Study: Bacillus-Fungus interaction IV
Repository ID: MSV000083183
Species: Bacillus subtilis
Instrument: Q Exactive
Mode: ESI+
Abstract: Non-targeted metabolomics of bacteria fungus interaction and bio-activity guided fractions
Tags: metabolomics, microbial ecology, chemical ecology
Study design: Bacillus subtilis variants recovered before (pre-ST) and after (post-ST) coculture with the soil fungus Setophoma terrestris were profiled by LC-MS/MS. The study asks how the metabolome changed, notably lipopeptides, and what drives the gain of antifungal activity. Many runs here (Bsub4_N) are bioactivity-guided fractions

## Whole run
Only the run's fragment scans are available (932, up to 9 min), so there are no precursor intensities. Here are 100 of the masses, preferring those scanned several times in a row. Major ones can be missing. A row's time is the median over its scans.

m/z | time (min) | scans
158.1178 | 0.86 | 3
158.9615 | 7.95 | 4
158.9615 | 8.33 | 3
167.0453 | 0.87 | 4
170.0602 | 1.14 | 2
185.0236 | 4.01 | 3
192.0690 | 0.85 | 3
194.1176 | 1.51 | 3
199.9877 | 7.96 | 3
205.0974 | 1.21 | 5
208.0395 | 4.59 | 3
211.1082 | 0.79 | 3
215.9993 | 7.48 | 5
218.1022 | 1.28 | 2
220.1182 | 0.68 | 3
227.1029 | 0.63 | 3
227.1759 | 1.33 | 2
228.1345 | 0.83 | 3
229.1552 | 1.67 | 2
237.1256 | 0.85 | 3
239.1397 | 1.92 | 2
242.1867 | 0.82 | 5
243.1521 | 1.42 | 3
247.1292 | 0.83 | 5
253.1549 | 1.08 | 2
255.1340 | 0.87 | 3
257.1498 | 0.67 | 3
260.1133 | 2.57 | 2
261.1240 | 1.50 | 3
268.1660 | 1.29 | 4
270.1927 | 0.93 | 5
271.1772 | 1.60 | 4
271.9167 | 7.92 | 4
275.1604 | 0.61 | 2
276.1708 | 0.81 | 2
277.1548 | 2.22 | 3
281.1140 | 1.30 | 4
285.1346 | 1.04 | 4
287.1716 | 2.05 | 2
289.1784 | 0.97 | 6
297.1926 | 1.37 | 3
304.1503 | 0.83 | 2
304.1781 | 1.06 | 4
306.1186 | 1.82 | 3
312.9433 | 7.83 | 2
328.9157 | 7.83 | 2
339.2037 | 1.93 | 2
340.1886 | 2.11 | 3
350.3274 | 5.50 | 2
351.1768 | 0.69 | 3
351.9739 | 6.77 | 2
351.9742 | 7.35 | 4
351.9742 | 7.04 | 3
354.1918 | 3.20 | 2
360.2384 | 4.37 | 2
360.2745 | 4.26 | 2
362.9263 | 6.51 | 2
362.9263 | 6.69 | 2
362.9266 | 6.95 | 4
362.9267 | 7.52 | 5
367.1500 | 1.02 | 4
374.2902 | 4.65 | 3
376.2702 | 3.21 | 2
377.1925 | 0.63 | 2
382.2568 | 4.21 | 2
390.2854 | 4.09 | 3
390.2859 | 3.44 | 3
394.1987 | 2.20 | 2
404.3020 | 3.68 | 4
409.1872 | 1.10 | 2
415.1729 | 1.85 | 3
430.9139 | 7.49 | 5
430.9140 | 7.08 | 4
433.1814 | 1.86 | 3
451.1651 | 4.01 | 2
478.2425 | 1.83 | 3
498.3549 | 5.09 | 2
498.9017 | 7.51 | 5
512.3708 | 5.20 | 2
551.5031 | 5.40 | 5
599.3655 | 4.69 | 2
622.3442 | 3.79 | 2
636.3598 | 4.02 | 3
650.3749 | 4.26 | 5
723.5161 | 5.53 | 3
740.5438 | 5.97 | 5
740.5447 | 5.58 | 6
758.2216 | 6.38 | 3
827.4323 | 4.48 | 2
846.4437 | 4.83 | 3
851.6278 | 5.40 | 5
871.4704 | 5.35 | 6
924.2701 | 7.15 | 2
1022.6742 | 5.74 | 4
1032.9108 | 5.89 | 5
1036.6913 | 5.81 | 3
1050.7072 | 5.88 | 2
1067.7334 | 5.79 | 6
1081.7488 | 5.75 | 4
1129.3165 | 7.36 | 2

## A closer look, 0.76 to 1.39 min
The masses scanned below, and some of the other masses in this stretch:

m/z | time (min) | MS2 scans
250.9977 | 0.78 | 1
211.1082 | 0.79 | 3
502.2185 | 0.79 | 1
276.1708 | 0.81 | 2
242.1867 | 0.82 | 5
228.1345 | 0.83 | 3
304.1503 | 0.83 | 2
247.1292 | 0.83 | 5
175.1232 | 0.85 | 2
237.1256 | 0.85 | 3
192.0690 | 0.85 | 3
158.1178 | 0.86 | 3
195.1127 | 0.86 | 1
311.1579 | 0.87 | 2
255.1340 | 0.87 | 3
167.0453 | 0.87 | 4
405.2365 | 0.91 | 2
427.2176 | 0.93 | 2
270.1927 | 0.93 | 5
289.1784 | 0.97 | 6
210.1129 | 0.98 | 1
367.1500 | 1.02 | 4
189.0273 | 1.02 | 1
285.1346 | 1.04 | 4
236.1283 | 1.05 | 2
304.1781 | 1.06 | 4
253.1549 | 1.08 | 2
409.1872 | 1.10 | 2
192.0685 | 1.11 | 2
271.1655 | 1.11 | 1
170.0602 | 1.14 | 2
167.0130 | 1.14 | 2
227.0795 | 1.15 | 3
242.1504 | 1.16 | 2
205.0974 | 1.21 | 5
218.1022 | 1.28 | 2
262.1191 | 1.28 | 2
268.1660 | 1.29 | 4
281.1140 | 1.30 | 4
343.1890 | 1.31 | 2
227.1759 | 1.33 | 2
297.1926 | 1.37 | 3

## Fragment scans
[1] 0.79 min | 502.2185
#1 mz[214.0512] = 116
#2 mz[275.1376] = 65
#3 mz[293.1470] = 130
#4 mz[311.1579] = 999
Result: Candidate ion formulas, none certain: C25H32N3O8+, score 0.16. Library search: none.

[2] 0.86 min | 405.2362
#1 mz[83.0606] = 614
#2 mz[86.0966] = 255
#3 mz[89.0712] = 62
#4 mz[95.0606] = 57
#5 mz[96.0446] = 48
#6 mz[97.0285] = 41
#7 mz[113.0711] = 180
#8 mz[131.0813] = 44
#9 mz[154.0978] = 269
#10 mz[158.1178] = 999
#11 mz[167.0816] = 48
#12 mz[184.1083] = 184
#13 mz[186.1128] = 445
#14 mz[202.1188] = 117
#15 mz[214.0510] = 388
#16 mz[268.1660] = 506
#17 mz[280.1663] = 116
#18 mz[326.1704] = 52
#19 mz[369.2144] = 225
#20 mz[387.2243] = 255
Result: Losses from the precursor: H2O to 387.2243, 2 H2O to 369.2144. Small ions: 158.1178 C8H16NO2+, 113.0711 C5H9N2O+, 95.0606 C5H7N2+, 89.0712 C3H9N2O+, 86.0966 C5H12N+, 83.0606 C4H7N2+. Possible markers: 86.0966 (leucine or isoleucine immonium). Candidate ion formulas, none certain: C20H34N2NaO5+, score 0.15; C17H33N4O7+, score 0.14. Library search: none.

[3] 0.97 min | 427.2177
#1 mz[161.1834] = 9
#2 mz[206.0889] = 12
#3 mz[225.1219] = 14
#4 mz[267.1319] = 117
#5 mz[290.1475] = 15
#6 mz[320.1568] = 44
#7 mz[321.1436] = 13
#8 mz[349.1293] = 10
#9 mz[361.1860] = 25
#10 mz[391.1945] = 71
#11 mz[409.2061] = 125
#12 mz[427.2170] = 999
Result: Losses from the precursor: H2O to 409.2061. Candidate ion formulas, none certain: C17H32N4NaO7+, score 0.15. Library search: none.

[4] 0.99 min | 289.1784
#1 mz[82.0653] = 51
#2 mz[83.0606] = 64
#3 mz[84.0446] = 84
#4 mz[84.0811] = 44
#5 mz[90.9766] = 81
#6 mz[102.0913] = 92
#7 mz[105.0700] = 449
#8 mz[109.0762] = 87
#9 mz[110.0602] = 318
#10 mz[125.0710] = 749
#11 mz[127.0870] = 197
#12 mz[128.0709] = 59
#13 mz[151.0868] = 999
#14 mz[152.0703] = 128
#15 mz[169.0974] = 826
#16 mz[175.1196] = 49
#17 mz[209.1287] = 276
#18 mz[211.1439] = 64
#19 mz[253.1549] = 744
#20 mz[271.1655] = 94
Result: Small ions: 127.0870 C6H11N2O+, 125.0710 C6H9N2O+, 110.0602 C6H8NO+, 109.0762 C6H9N2+, 105.0700 C8H9+, 84.0446 C4H6NO+, 83.0606 C4H7N2+, 82.0653 C5H8N+. Formula: undetermined. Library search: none.

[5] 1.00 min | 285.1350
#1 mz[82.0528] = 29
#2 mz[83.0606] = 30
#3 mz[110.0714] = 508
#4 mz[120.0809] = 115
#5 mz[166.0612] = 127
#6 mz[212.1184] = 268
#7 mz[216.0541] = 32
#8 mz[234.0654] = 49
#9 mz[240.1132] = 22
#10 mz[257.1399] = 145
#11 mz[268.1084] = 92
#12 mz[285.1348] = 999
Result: [M+H]+ of C15H16N4O2; probably CYCLO(-HIS-PHE), O=C1NC(Cc2cnc[nH]2)C(=O)NC1Cc1ccccc1 or a near isomer. Estimated probability 0.71.
Peak assignments: 83.0606 C4H7N2+; 110.0714 C5H8N3+; 120.0809 C8H10N+; 166.0612 C7H8N3O2+; 212.1184 C13H14N3+; 240.1132 C14H14N3O+; 257.1399 C14H17N4O+; 268.1084 C15H14N3O2+; 285.1348 precursor

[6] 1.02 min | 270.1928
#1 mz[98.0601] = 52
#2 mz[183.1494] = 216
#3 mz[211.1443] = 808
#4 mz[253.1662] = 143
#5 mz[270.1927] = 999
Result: Tentatively cyclo(L-Leu-Arg), CC(C)CC1NC(=O)C(CCCNC(=N)N)NC1=O or a related isomer (C12H23N5O2, [M+H]+). Estimated probability 0.51. Likely class: Carboxylic acids and derivatives.
Peak assignments: 98.0601 C5H8NO+; 183.1494 C10H19N2O+; 211.1443 C11H19N2O2+; 253.1662 C12H21N4O2+; 270.1927 precursor
Ranked candidates for C12H23N5O2 [M+H]+: cyclo(L-Leu-Arg), CC(C)CC1NC(=O)C(CCCNC(=N)N)NC1=O 36%; CCC(C)C1NC(=O)C(CCCNC(=N)N)NC1=O (in silico) 8%; something else 56%

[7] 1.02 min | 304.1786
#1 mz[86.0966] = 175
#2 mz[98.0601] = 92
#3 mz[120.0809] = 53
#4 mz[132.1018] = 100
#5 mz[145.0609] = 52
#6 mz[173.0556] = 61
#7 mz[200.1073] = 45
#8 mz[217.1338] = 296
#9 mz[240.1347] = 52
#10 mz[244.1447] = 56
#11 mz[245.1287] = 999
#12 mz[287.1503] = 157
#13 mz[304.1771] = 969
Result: [M+H]+ of C15H21N5O2; probably N=C(N)NCCCC1NC(=O)C(Cc2ccccc2)NC1=O or a near isomer. Estimated probability 0.72.
Peak assignments: 86.0966 C5H12N+; 98.0601 C5H8NO+; 120.0809 C8H10N+; 132.1018 C6H14NO2+; 200.1073 C13H14NO+; 217.1338 C13H17N2O+; 244.1447 C14H18N3O+; 245.1287 C14H17N2O2+; 287.1503 C15H19N4O2+; 304.1771 precursor

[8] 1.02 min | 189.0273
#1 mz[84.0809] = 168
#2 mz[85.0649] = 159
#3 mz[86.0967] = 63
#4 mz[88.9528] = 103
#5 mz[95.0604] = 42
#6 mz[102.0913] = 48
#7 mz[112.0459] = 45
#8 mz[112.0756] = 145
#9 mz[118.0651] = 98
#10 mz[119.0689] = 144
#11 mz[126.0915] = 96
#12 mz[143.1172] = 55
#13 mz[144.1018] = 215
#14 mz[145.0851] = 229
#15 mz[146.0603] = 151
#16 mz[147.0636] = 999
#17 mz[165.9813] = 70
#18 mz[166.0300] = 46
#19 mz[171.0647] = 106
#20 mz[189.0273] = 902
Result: Composition C7H6N2NaO3+; not identified further. This ion alone may not settle the call. Some main peaks are unassigned, so the spectrum may be mixed.

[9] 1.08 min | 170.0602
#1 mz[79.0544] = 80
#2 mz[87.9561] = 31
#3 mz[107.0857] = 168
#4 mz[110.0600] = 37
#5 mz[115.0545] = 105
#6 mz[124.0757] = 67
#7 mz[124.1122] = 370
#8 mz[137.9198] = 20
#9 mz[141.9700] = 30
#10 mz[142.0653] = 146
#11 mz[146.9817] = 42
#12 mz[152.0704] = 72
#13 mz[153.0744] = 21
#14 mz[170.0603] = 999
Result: Best ion formula, uncertain: C11H8NO+.

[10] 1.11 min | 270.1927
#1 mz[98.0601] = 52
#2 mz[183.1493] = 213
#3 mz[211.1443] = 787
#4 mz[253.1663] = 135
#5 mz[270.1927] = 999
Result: Tentatively cyclo(L-Leu-Arg), CC(C)CC1NC(=O)C(CCCNC(=N)N)NC1=O or a related isomer (C12H23N5O2, [M+H]+). Estimated probability 0.51.
Peak assignments: 98.0601 C5H8NO+; 183.1493 C10H19N2O+; 211.1443 C11H19N2O2+; 253.1663 C12H21N4O2+; 270.1927 precursor
Ranked candidates for C12H23N5O2 [M+H]+: cyclo(L-Leu-Arg), CC(C)CC1NC(=O)C(CCCNC(=N)N)NC1=O 36%; CCC(C)C1NC(=O)C(CCCNC(=N)N)NC1=O (in silico) 8%; something else 56%

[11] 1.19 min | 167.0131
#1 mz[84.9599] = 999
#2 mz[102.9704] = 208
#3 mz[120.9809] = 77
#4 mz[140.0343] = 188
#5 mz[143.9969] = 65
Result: Probably not a sample metabolite as such: calcium adduct ion, CaC5H7N2O2+. Estimated probability 0.86.

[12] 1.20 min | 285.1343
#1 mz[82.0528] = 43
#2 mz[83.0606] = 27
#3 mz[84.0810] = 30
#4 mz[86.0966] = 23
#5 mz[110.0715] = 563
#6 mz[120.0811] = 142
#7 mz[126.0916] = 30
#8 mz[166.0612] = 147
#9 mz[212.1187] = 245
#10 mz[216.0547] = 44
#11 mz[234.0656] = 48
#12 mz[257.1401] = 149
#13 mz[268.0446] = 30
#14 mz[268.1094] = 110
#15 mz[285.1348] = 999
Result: Tentatively CYCLO(-HIS-PHE), O=C1NC(Cc2cnc[nH]2)C(=O)NC1Cc1ccccc1 or a related isomer (C15H16N4O2, [M+H]+). Estimated probability 0.70.
Peak assignments: 83.0606 C4H7N2+; 84.0810 C5H10N+; 86.0966 C5H12N+; 110.0715 C5H8N3+; 120.0811 C8H10N+; 126.0916 C7H12NO+; 166.0612 C7H8N3O2+; 212.1187 C13H14N3+; 257.1401 C14H17N4O+; 268.1094 C15H14N3O2+; 285.1348 precursor

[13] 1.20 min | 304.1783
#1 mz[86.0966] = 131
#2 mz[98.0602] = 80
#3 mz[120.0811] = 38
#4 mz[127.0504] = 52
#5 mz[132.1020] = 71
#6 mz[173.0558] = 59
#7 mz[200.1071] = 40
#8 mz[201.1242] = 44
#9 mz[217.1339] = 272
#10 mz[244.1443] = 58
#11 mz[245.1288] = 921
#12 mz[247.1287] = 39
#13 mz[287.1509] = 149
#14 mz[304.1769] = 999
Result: [M+H]+ of C15H21N5O2; probably N=C(N)NCCCC1NC(=O)C(Cc2ccccc2)NC1=O or a near isomer. Estimated probability 0.71.
Peak assignments: 86.0966 C5H12N+; 98.0602 C5H8NO+; 120.0811 C8H10N+; 127.0504 C5H7N2O2+; 132.1020 C6H14NO2+; 200.1071 C13H14NO+; 217.1339 C13H17N2O+; 244.1443 C14H18N3O+; 245.1288 C14H17N2O2+; 287.1509 C15H19N4O2+; 304.1769 precursor

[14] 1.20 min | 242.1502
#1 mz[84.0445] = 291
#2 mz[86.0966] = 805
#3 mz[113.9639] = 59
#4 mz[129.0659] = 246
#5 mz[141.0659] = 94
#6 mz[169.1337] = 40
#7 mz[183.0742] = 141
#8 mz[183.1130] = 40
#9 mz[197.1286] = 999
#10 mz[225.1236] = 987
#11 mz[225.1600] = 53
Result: Tentatively CC(C)CC1NC(=O)C(CCC(N)=O)NC1=O or a related isomer (C11H19N3O3, [M+H]+). Estimated probability 0.63.
Peak assignments: 84.0445 C4H6NO+; 86.0966 C5H12N+; 129.0659 C5H9N2O2+; 141.0659 C6H9N2O2+; 169.1337 C9H17N2O+; 183.1130 C9H15N2O2+; 197.1286 C10H17N2O2+; 225.1236 C11H17N2O3+

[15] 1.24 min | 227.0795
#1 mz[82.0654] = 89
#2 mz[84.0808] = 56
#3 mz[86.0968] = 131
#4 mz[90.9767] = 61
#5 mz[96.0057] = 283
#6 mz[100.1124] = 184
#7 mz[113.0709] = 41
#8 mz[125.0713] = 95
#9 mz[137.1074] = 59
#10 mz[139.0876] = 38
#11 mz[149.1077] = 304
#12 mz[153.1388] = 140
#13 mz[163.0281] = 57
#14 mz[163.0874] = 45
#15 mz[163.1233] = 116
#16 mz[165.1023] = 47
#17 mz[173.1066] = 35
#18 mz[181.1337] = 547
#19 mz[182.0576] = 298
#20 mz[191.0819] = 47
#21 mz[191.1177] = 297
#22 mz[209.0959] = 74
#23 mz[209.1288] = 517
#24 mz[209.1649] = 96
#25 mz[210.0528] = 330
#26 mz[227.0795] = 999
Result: Composition C11H12N2NaO2+; not identified further.

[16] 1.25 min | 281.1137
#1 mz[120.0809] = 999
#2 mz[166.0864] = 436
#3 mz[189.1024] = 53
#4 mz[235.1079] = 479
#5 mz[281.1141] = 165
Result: Tentatively beta-aspartyl-phenylalanine, NC(CC(=O)NC(Cc1ccccc1)C(=O)O)C(=O)O (C13H16N2O5, [M+H]+). Estimated probability 0.60.
Peak assignments: 120.0809 C8H10N+; 166.0864 C9H12NO2+; 189.1024 C11H13N2O+; 235.1079 C12H15N2O3+; 281.1141 precursor
Ranked candidates for C13H16N2O5 [M+H]+: beta-aspartyl-phenylalanine, NC(CC(=O)NC(Cc1ccccc1)C(=O)O)C(=O)O 60%; Asp-Phe, NC(CC(=O)O)C(=O)NC(Cc1ccccc1)C(=O)O 5%; something else 35%

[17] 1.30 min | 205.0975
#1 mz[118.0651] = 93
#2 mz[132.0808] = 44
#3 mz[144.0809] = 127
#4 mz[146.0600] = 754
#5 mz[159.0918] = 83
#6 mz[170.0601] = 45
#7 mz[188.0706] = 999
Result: Putatively Tryptophan (C11H12N2O2, [M+H]+): NC(Cc1c[nH]c2ccccc12)C(=O)O Alternative with the same formula: O=C(O)CNCc1c[nH]c2ccccc12.
Peak assignments: 118.0651 C8H8N+; 132.0808 C9H10N+; 144.0809 C10H10N+; 146.0600 C9H8NO+; 159.0918 C10H11N2+; 170.0601 C11H8NO+; 188.0706 C11H10NO2+

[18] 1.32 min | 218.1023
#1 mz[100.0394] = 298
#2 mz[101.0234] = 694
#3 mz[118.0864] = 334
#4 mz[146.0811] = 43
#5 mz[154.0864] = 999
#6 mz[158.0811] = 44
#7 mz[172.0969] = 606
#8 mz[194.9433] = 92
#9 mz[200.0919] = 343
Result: Likely 2-(3-carboxypropanoylamino)-3-methylbutanoic acid, CC(C)C(NC(=O)CCC(=O)O)C(=O)O (C9H15NO5, [M+H]+). Estimated probability 0.72.
Peak assignments: 100.0394 C4H6NO2+; 101.0234 C4H5O3+ (*C(=O)CCC(=O)O); 118.0864 C5H12NO2+ (*NC(C(=O)O)C(C)C); 146.0811 C6H12NO3+ (*C(=O)NC(C(=O)O)C(C)C); 154.0864 C8H12NO2+; 158.0811 C7H12NO3+ (*CC(=O)NC(C(=O)O)C(C)C); 172.0969 C8H14NO3+; 200.0919 C9H14NO4+
Ranked candidates for C9H15NO5 [M+H]+: 2-(3-carboxypropanoylamino)-3-methylbutanoic acid, CC(C)C(NC(=O)CCC(=O)O)C(=O)O 72%; something else 28%

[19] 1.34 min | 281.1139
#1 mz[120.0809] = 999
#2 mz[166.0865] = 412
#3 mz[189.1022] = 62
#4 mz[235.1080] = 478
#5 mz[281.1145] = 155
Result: Tentatively beta-aspartyl-phenylalanine, NC(CC(=O)NC(Cc1ccccc1)C(=O)O)C(=O)O (C13H16N2O5, [M+H]+). Estimated probability 0.60.
Peak assignments: 120.0809 C8H10N+; 166.0865 C9H12NO2+; 189.1022 C11H13N2O+; 235.1080 C12H15N2O3+; 281.1145 precursor
Ranked candidates for C13H16N2O5 [M+H]+: beta-aspartyl-phenylalanine, NC(CC(=O)NC(Cc1ccccc1)C(=O)O)C(=O)O 60%; Asp-Phe, NC(CC(=O)O)C(=O)NC(Cc1ccccc1)C(=O)O 5%; something else 35%

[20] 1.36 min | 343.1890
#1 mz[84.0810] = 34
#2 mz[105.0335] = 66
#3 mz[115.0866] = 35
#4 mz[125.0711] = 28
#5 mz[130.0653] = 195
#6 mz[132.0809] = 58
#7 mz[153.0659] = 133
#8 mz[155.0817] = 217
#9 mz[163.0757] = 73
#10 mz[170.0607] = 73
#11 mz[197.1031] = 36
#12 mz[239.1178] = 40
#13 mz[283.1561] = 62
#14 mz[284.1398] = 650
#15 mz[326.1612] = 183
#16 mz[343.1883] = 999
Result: Tentatively NC(N)=NCCCC1NC(=O)C(Cc2c[nH]c3ccccc23)NC1=O or a related isomer (C17H22N6O2, [M+H]+). Estimated probability 0.55.
Peak assignments: 84.0810 C5H10N+; 105.0335 C7H5O+; 115.0866 C5H11N2O+; 125.0711 C6H9N2O+; 130.0653 C9H8N+; 132.0809 C9H10N+; 153.0659 C7H9N2O2+; 155.0817 C7H11N2O2+; 163.0757 C10H11O2+; 170.0607 C11H8NO+; 197.1031 C8H13N4O2+; 239.1178 C15H15N2O+; 283.1561 C16H19N4O+; 284.1398 C16H18N3O2+; 326.1612 C17H20N5O2+; 343.1883 precursor

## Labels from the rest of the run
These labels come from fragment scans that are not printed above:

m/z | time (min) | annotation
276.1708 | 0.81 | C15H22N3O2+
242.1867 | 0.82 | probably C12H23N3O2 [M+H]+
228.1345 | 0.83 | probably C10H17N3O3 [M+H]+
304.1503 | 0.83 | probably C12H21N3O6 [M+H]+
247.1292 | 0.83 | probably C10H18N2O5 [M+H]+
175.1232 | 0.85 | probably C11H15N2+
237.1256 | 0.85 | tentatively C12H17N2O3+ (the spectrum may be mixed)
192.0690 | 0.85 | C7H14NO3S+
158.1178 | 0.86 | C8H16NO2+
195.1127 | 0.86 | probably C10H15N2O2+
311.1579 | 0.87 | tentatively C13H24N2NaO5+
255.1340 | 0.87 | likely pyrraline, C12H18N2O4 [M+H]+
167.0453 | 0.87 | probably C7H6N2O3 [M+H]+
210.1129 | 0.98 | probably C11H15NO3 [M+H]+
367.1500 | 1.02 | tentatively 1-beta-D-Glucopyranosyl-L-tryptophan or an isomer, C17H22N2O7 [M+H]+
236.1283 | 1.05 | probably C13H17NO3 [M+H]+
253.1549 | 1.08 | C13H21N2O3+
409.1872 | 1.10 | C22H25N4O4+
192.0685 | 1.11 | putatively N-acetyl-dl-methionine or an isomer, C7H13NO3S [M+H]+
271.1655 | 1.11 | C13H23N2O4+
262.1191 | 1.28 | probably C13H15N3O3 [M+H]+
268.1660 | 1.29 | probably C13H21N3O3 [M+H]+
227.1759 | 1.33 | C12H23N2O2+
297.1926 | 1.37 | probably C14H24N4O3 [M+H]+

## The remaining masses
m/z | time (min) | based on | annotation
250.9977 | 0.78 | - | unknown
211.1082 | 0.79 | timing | probably [M+H-NH3]+ of the molecule that gives 228.1345 (C10H17N3O3)
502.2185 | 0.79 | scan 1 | unknown
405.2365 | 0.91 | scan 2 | unknown
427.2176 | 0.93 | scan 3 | unknown
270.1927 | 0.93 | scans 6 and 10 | tentatively cyclo(L-Leu-Arg) or an isomer, C12H23N5O2 [M+H]+
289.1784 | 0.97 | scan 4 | unknown
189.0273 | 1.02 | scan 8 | probably C7H6N2NaO3+ (the spectrum may be mixed)
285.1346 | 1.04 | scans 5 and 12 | likely CYCLO(-HIS-PHE) or an isomer, C15H16N4O2 [M+H]+
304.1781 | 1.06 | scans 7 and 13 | likely N=C(N)NCCCC1NC(=O)C(Cc2ccccc2)NC1=O or an isomer, C15H21N5O2 [M+H]+
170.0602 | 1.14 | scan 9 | tentatively C11H8NO+
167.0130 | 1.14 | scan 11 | probably a calcium adduct ion
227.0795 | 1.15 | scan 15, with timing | probably [M+Na]+ of the molecule that gives 205.0974 (putatively Tryptophan or an isomer)
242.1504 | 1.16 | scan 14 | tentatively CC(C)CC1NC(=O)C(CCC(N)=O)NC1=O or an isomer, C11H19N3O3 [M+H]+
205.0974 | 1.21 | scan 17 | putatively Tryptophan or an isomer, C11H12N2O2 [M+H]+
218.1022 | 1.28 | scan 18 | likely 2-(3-carboxypropanoylamino)-3-methylbutanoic acid, C9H15NO5 [M+H]+
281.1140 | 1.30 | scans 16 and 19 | tentatively beta-aspartyl-phenylalanine, C13H16N2O5 [M+H]+
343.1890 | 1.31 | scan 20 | tentatively NC(N)=NCCCC1NC(=O)C(Cc2c[nH]c3ccccc23)NC1=O or an isomer, C17H22N6O2 [M+H]+

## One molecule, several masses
- At 0.83 min, 2 masses probably come from one molecule, C10H17N3O3: 228.1345 [M+H]+ and 211.1082 [M+H-NH3]+.
- At 1.21 min, 2 masses probably come from one molecule, putatively Tryptophan or an isomer (C11H12N2O2): 205.0974 [M+H]+ and 227.0795 [M+Na]+.